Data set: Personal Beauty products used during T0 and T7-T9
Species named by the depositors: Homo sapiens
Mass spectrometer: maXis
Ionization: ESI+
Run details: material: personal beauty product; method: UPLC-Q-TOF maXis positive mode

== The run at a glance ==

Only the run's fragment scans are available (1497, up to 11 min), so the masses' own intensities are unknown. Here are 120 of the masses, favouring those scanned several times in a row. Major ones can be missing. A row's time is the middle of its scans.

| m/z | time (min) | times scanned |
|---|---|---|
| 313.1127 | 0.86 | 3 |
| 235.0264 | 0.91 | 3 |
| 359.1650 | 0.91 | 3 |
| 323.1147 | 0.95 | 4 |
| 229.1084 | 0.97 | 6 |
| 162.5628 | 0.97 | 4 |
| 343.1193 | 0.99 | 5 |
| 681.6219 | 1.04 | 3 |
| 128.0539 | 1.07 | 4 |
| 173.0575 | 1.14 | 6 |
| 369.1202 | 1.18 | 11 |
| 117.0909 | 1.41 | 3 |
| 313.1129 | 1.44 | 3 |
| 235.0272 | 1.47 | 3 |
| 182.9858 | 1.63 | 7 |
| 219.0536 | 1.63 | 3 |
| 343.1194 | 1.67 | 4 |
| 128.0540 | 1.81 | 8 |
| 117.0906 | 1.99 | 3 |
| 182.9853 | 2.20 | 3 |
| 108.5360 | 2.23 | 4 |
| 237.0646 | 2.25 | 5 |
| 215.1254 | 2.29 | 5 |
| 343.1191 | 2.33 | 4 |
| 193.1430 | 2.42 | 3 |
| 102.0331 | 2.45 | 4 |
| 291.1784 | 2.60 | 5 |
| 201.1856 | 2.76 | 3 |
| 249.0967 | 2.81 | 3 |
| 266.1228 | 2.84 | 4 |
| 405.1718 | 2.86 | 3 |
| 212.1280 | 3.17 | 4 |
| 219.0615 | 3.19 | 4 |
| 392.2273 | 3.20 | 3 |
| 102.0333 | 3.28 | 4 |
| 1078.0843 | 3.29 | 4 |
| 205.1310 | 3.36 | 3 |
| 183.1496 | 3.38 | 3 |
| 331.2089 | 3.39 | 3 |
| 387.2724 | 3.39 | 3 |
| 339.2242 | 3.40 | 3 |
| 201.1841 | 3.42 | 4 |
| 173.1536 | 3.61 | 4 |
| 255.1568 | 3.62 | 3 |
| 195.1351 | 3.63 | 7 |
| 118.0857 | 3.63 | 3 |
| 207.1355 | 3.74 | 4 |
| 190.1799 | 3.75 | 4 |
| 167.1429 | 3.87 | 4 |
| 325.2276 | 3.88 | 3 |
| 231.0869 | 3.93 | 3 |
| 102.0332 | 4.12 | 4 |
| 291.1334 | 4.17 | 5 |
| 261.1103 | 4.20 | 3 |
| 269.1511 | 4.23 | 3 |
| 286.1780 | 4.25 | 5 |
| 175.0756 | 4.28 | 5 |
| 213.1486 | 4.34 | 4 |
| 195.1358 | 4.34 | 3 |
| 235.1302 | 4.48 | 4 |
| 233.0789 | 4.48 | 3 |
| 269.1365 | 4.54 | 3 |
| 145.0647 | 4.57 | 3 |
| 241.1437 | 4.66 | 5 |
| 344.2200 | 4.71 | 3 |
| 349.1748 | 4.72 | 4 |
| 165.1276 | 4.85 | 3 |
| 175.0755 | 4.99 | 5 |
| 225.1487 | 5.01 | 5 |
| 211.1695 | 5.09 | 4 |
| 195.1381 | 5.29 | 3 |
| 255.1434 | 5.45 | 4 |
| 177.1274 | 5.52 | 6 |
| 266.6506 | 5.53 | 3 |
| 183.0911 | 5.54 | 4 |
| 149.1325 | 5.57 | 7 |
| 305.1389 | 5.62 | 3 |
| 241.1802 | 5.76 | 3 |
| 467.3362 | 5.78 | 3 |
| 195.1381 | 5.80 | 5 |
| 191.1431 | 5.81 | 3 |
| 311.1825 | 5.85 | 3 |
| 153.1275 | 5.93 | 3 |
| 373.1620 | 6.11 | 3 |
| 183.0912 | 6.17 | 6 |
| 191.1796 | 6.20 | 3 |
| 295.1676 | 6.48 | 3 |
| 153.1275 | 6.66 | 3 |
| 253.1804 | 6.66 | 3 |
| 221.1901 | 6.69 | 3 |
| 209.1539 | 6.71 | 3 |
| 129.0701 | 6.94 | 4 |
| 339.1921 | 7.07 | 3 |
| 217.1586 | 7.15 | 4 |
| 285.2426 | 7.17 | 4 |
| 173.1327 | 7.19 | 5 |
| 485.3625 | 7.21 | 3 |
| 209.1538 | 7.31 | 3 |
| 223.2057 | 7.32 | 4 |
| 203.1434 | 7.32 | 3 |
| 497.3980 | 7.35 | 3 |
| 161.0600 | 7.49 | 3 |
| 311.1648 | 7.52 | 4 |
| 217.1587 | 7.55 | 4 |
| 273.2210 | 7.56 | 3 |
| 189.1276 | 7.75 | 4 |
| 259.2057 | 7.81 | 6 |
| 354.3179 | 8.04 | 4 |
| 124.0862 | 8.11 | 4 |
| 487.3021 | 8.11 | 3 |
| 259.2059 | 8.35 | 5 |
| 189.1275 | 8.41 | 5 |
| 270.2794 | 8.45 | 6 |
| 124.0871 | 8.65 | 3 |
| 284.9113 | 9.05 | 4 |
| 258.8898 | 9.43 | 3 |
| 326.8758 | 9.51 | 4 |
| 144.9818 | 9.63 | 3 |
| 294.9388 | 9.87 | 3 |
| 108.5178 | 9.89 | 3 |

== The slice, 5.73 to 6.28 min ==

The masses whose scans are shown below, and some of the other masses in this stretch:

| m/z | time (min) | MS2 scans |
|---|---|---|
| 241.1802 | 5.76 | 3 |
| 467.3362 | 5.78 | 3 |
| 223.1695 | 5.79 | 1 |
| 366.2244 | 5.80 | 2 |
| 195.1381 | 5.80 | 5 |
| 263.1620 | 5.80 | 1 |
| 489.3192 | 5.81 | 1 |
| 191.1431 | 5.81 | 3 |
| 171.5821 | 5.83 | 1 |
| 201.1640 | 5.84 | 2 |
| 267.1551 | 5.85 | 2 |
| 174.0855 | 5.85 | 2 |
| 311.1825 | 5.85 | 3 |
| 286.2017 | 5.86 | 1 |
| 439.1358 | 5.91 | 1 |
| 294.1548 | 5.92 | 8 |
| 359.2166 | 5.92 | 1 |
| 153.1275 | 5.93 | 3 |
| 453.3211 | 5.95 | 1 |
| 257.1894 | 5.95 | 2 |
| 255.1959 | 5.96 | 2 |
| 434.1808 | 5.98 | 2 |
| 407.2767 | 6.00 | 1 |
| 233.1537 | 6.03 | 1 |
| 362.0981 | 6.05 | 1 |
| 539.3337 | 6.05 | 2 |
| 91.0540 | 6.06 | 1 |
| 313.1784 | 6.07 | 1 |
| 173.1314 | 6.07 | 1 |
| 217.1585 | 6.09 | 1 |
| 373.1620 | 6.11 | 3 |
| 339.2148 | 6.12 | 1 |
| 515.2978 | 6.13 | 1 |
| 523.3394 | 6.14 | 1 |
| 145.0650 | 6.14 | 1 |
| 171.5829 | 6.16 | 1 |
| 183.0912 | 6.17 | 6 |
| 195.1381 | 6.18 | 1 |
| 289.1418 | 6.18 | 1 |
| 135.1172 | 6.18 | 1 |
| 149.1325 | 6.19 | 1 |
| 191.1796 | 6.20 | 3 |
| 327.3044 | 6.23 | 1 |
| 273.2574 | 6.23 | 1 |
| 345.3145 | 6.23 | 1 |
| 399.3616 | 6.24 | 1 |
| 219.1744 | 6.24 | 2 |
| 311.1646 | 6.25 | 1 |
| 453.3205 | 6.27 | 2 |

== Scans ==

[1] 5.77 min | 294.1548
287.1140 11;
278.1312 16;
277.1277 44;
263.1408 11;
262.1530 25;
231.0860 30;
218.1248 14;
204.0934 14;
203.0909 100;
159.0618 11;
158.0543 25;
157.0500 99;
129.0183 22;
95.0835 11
[M+NH4]+ of C12H20O7; best candidate, uncertain: Triethyl citrate, CCOC(=O)CC(O)(CC(=O)OCC)C(=O)OCC. Confidence 0.56.
Assigned peaks:
- m/z 129.0183 C5H5O4+
- m/z 157.0500 C7H9O4+
- m/z 203.0909 C9H15O5+
- m/z 231.0860 C10H15O6+
- m/z 277.1277 C12H21O7+
Chance of each structure for C12H20O7 [M+NH4]+:
- Triethyl citrate, CCOC(=O)CC(O)(CC(=O)OCC)C(=O)OCC: 0.56
- triethyl 1-hydroxypropane-1,2,3-tricarboxylate, CCOC(=O)CC(C(=O)OCC)C(O)C(=O)OCC: 0.04
- something else: 0.40

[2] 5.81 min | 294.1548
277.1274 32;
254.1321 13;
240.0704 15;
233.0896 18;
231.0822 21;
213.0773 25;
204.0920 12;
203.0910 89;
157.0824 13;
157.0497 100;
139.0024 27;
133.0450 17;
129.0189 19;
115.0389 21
[M+NH4]+ of C12H20O7; a weak lead is Triethyl citrate, CCOC(=O)CC(O)(CC(=O)OCC)C(=O)OCC or something close to it. Confidence 0.60.
Assigned peaks:
- m/z 115.0389 C5H7O3+
- m/z 129.0189 C5H5O4+
- m/z 157.0497 C7H9O4+
- m/z 203.0910 C9H15O5+
- m/z 213.0773 C10H13O5+
- m/z 277.1274 C12H21O7+
Chance of each structure for C12H20O7 [M+NH4]+:
- Triethyl citrate, CCOC(=O)CC(O)(CC(=O)OCC)C(=O)OCC: 0.21
- CCOC(=O)C1OC(C)(OCC)OC1C(=O)OCC: 0.12
- CCOC(=O)C(O)C1CCC(C(O)C(=O)OCC)O1: 0.08
- triethyl 1-hydroxypropane-1,2,3-tricarboxylate, CCOC(=O)CC(C(=O)OCC)C(O)C(=O)OCC: 0.07
- diethyl 3-hydroxy-3-(2-methoxyacetyl)pentanedioate, CCOC(=O)CC(O)(CC(=O)OCC)C(=O)COC: 0.05
- something else: 0.47

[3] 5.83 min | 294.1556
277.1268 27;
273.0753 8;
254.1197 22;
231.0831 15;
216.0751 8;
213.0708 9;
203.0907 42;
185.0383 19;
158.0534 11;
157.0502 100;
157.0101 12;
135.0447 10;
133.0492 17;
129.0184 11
[M+NH4]+ of C12H20O7; best candidate, uncertain: Triethyl citrate, CCOC(=O)CC(O)(CC(=O)OCC)C(=O)OCC. Confidence 0.62. Likely class: Carboxylic acids and derivatives.
Assigned peaks:
- m/z 129.0184 C5H5O4+
- m/z 133.0492 C5H9O4+
- m/z 135.0447 C8H7O2+
- m/z 157.0502 C7H9O4+
- m/z 203.0907 C9H15O5+
- m/z 277.1268 C12H21O7+
Chance of each structure for C12H20O7 [M+NH4]+:
- Triethyl citrate, CCOC(=O)CC(O)(CC(=O)OCC)C(=O)OCC: 0.62
- something else: 0.38

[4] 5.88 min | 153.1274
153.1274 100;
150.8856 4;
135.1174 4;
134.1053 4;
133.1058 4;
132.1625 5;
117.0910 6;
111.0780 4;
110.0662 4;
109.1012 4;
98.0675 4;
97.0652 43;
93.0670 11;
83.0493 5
Composition C10H17O+; not identified further. May be an in-source fragment. Confidence 0.99.
Assigned peaks:
- m/z 83.0493 C5H7O+
- m/z 97.0652 C6H9O+
- m/z 109.1012 C8H13+
- m/z 135.1174 C10H15+
- m/z 153.1274 precursor

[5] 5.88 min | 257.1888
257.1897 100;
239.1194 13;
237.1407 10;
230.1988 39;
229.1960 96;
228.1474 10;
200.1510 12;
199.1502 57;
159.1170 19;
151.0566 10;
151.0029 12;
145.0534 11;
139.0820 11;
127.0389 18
Best ion formula, uncertain: C18H25O+. This scan alone may not settle the call.

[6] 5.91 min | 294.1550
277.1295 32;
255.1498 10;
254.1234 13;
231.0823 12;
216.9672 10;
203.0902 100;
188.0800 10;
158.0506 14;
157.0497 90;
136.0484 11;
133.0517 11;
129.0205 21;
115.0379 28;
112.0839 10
Best ion formula, uncertain: C12H24NO7+. Confidence 0.85.
Assigned peaks:
- m/z 115.0379 C5H7O3+
- m/z 157.0497 C7H9O4+
- m/z 203.0902 C9H15O5+
- m/z 254.1234 C9H20NO7+
- m/z 277.1295 C12H21O7+

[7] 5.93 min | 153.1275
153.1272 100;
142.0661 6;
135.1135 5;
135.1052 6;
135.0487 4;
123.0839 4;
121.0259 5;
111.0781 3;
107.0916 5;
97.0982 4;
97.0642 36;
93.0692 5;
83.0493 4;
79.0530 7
Composition C10H17O+; not identified further. May be an in-source fragment. Confidence 0.99.
Assigned peaks:
- m/z 79.0530 C6H7+
- m/z 83.0493 C5H7O+
- m/z 93.0692 C7H9+
- m/z 97.0642 C6H9O+
- m/z 153.1272 precursor

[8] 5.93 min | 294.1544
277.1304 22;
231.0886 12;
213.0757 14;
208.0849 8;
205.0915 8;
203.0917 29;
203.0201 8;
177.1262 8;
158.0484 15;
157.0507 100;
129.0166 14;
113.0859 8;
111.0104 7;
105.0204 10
[M+NH4]+ of C12H20O7; best candidate, uncertain: Triethyl citrate, CCOC(=O)CC(O)(CC(=O)OCC)C(=O)OCC. Confidence 0.56.
Assigned peaks:
- m/z 157.0507 C7H9O4+
- m/z 203.0917 C9H15O5+
- m/z 213.0757 C10H13O5+
- m/z 277.1304 C12H21O7+
Chance of each structure for C12H20O7 [M+NH4]+:
- Triethyl citrate, CCOC(=O)CC(O)(CC(=O)OCC)C(=O)OCC: 0.56
- something else: 0.44

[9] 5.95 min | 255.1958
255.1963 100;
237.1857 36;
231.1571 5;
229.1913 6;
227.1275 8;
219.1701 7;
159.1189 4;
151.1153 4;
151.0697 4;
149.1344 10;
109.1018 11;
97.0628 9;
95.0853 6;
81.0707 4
Composition C15H27O3+; not identified further. Confidence 0.98.
Assigned peaks:
- m/z 81.0707 C6H9+
- m/z 95.0853 C7H11+
- m/z 109.1018 C8H13+
- m/z 237.1857 C15H25O2+
- m/z 255.1963 precursor

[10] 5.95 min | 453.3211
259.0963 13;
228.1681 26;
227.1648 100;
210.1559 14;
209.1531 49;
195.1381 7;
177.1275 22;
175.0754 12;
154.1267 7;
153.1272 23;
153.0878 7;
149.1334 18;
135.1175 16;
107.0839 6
Composition C26H45O6+; not identified further. Confidence 0.99.
Assigned peaks:
- m/z 135.1175 C10H15+
- m/z 149.1334 C11H17+
- m/z 153.1272 C10H17O+
- m/z 175.0754 C11H11O2+
- m/z 177.1275 C12H17O+
- m/z 195.1381 C12H19O2+
- m/z 209.1531 C13H21O2+
- m/z 227.1648 C13H23O3+

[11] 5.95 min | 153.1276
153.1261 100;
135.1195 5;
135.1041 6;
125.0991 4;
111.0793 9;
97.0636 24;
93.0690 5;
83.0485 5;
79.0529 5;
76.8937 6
Composition C10H17O+; not identified further. Confidence 1.00.
Assigned peaks:
- m/z 79.0529 C6H7+
- m/z 83.0485 C5H7O+
- m/z 93.0690 C7H9+
- m/z 97.0636 C6H9O+
- m/z 111.0793 C7H11O+
- m/z 153.1261 precursor

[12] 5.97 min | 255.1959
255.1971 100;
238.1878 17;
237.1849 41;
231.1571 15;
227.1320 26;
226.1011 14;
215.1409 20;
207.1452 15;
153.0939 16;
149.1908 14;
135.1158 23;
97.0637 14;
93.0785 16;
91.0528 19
Composition C15H27O3+; not identified further. Some main peaks are unassigned, so the spectrum may be mixed.

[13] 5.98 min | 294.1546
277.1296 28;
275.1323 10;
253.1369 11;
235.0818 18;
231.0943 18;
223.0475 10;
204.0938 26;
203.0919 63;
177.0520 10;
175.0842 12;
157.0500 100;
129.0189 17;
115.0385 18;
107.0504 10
[M+NH4]+ of C12H20O7; a weak lead is Triethyl citrate, CCOC(=O)CC(O)(CC(=O)OCC)C(=O)OCC or something close to it. Confidence 0.52.
Assigned peaks:
- m/z 107.0504 C7H7O+
- m/z 115.0385 C5H7O3+
- m/z 129.0189 C5H5O4+
- m/z 157.0500 C7H9O4+
- m/z 203.0919 C9H15O5+
- m/z 235.0818 C9H15O7+
- m/z 277.1296 C12H21O7+
Chance of each structure for C12H20O7 [M+NH4]+:
- Triethyl citrate, CCOC(=O)CC(O)(CC(=O)OCC)C(=O)OCC: 0.32
- triethyl 1-hydroxypropane-1,2,3-tricarboxylate, CCOC(=O)CC(C(=O)OCC)C(O)C(=O)OCC: 0.04
- something else: 0.64

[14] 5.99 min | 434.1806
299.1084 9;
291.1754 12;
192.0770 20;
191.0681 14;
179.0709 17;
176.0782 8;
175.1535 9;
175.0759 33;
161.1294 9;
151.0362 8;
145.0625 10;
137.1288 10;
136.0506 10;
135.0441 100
Best ion formula, uncertain: C22H28NO8+. Confidence 0.67.
Assigned peaks:
- m/z 135.0441 C8H7O2+
- m/z 175.0759 C11H11O2+
- m/z 179.0709 C10H11O3+
- m/z 291.1754 C21H23O+
- m/z 299.1084 C21H15O2+

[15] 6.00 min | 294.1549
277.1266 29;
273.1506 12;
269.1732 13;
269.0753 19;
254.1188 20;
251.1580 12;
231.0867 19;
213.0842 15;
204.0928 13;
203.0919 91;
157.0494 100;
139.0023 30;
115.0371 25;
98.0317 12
[M+NH4]+ of C12H20O7; best candidate, uncertain: Triethyl citrate, CCOC(=O)CC(O)(CC(=O)OCC)C(=O)OCC. Confidence 0.62. Likely class: Carboxylic acids and derivatives.
Assigned peaks:
- m/z 157.0494 C7H9O4+
- m/z 203.0919 C9H15O5+
- m/z 231.0867 C10H15O6+
- m/z 277.1266 C12H21O7+
Chance of each structure for C12H20O7 [M+NH4]+:
- Triethyl citrate, CCOC(=O)CC(O)(CC(=O)OCC)C(=O)OCC: 0.62
- triethyl 1-hydroxypropane-1,2,3-tricarboxylate, CCOC(=O)CC(C(=O)OCC)C(O)C(=O)OCC: 0.06
- something else: 0.32

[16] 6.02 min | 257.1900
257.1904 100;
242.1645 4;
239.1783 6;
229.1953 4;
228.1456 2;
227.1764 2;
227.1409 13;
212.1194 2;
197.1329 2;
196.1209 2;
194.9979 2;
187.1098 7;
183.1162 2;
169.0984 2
Composition C18H25O+; not identified further. Confidence 0.93.
Assigned peaks:
- m/z 183.1162 C14H15+
- m/z 197.1329 C15H17+
- m/z 227.1409 C16H19O+
- m/z 229.1953 C17H25+
- m/z 239.1783 C18H23+
- m/z 257.1904 precursor

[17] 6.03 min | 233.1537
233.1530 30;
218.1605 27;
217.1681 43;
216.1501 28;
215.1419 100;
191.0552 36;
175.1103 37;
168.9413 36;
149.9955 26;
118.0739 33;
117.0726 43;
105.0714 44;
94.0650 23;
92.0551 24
Best ion formula, uncertain: C15H21O2+. Some main peaks are unassigned, so the spectrum may be mixed.

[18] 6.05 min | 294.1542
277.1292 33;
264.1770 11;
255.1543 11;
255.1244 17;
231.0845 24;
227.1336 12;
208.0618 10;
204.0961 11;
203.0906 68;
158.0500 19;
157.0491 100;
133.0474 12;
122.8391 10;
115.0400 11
[M+NH4]+ of C12H20O7; best candidate, uncertain: Triethyl citrate, CCOC(=O)CC(O)(CC(=O)OCC)C(=O)OCC. Confidence 0.56.
Assigned peaks:
- m/z 115.0400 C5H7O3+
- m/z 157.0491 C7H9O4+
- m/z 203.0906 C9H15O5+
- m/z 231.0845 C10H15O6+
- m/z 277.1292 C12H21O7+
Chance of each structure for C12H20O7 [M+NH4]+:
- Triethyl citrate, CCOC(=O)CC(O)(CC(=O)OCC)C(=O)OCC: 0.56
- something else: 0.44

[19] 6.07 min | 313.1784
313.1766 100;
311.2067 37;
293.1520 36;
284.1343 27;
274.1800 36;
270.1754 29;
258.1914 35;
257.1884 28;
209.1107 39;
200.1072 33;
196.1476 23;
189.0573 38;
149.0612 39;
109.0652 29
Best ion formula, uncertain: C20H25O3+. The call may need more than this one scan. Some main peaks are unassigned, so the spectrum may be mixed.

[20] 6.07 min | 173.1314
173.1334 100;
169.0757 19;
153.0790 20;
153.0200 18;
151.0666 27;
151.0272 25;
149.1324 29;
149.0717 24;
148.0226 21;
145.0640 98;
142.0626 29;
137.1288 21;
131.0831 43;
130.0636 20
Best ion formula, uncertain: C13H17+. This scan alone may not settle the call. Some main peaks are unassigned, so the spectrum may be mixed.

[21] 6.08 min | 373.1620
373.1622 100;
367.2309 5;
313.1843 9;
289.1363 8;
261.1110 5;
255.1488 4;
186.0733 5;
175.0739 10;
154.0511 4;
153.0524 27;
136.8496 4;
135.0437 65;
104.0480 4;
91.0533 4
Candidate ion formulas, none certain: C17H29N2O3S2+, score 0.10.

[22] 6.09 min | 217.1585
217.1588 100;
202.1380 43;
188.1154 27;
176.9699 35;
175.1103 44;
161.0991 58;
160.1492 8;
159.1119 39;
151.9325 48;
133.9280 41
Best ion formula, uncertain: C15H21O+. Another ion of the same compound would help confirm this.

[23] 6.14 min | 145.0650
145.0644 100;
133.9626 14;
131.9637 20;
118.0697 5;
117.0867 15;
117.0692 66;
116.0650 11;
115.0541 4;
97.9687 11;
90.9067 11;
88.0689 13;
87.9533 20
Ion C10H9O+, likely [M+H]+ of C10H8O; structure open.

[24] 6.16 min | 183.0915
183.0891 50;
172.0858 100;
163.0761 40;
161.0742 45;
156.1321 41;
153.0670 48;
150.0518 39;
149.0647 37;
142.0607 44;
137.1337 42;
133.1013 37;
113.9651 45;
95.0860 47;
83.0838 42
Unknown.

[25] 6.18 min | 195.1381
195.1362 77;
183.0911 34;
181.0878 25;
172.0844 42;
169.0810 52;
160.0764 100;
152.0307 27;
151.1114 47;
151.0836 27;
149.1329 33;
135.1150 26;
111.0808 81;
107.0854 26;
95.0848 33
Composition C12H19O2+; not identified further. Some main peaks are unassigned, so the spectrum may be mixed.

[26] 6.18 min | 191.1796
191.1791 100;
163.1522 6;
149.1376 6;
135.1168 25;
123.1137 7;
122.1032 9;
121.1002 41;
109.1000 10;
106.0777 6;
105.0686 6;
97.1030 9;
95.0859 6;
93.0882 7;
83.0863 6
Composition C14H23+; not identified further. Confidence 0.97.
Assigned peaks:
- m/z 83.0863 C6H11+
- m/z 95.0859 C7H11+
- m/z 105.0686 C8H9+
- m/z 109.1000 C8H13+
- m/z 121.1002 C9H13+
- m/z 135.1168 C10H15+
- m/z 191.1791 precursor

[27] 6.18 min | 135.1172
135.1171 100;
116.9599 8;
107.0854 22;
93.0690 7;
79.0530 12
Composition C10H15+; not identified further. Confidence 1.00.
Assigned peaks:
- m/z 79.0530 C6H7+
- m/z 93.0690 C7H9+
- m/z 107.0854 C8H11+
- m/z 135.1171 precursor

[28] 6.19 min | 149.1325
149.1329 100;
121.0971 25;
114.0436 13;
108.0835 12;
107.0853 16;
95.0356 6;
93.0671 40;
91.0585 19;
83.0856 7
Best ion formula, uncertain: C11H17+. May be an in-source fragment.

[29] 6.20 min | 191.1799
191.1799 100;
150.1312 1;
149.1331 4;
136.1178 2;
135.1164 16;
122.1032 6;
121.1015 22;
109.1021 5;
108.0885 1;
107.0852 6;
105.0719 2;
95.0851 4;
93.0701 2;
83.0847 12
Composition C14H23+; not identified further. Confidence 1.00.
Assigned peaks:
- m/z 83.0847 C6H11+
- m/z 93.0701 C7H9+
- m/z 95.0851 C7H11+
- m/z 107.0852 C8H11+
- m/z 109.1021 C8H13+
- m/z 121.1015 C9H13+
- m/z 135.1164 C10H15+
- m/z 149.1331 C11H17+
- m/z 191.1799 precursor

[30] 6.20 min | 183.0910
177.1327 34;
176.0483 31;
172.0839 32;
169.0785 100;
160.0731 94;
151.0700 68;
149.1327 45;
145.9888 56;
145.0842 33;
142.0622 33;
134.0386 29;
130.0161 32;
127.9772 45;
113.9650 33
Unassigned.

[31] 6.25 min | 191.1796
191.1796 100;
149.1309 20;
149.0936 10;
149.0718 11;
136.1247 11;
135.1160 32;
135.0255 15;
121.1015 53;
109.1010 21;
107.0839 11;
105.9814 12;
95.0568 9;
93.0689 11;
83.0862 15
Composition C14H23+; not identified further.

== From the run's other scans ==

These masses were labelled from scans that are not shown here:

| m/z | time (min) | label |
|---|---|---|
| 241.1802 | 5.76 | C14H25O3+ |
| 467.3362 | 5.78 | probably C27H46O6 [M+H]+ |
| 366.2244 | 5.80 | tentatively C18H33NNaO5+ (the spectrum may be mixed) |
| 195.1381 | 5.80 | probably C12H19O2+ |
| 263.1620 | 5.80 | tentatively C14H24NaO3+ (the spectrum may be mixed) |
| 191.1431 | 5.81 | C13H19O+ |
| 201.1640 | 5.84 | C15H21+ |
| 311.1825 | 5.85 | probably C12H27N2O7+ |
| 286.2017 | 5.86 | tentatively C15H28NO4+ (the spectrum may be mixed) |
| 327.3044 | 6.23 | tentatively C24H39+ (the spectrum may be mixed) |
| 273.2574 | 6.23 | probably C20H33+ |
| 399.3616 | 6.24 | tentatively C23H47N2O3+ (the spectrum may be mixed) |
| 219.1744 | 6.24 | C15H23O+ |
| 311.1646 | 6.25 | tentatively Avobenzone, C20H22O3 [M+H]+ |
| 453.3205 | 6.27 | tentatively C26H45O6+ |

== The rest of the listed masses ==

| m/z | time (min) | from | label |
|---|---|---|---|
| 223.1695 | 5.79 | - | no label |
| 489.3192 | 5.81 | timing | probably [M+Na]+ of the molecule that gives 467.3362 (C27H46O6) |
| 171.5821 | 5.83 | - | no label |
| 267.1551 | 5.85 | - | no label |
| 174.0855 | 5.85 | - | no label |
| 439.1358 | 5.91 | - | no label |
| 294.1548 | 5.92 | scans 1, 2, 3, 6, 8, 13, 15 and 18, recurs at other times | tentatively Triethyl citrate, C12H20O7 [M+NH4]+, usually a lab contaminant (perhaps background, or a peak's tail) |
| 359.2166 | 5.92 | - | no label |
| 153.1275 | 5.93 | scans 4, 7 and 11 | C10H17O+ |
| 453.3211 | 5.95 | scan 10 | C26H45O6+ |
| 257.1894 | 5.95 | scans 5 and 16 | tentatively C18H25O+ |
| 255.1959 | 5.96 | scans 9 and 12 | C15H27O3+ |
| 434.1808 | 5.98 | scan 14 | tentatively C22H28NO8+ |
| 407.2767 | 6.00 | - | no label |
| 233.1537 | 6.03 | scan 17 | tentatively C15H21O2+ (the spectrum may be mixed) |
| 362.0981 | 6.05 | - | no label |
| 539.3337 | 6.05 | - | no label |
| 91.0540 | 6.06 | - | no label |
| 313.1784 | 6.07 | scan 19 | tentatively C20H25O3+ (the spectrum may be mixed) |
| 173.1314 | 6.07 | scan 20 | tentatively C13H17+ (the spectrum may be mixed) |
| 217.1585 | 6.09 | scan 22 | tentatively C15H21O+ |
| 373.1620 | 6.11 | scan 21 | no label |
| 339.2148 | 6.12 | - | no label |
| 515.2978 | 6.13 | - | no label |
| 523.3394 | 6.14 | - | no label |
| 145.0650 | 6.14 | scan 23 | probably C10H8O [M+H]+ |
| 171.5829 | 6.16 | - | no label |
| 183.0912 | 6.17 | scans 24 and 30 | no label |
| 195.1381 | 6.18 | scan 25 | probably C12H19O2+ (the spectrum may be mixed) |
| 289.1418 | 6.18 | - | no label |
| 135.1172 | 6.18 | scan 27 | C10H15+ |
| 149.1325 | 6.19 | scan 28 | tentatively C11H17+ |
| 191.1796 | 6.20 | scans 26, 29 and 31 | C14H23+ |
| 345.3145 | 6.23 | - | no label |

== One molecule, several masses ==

- At 5.78 min, 2 masses probably come from one molecule, C27H46O6: 467.3362 [M+H]+ and 489.3192 [M+Na]+.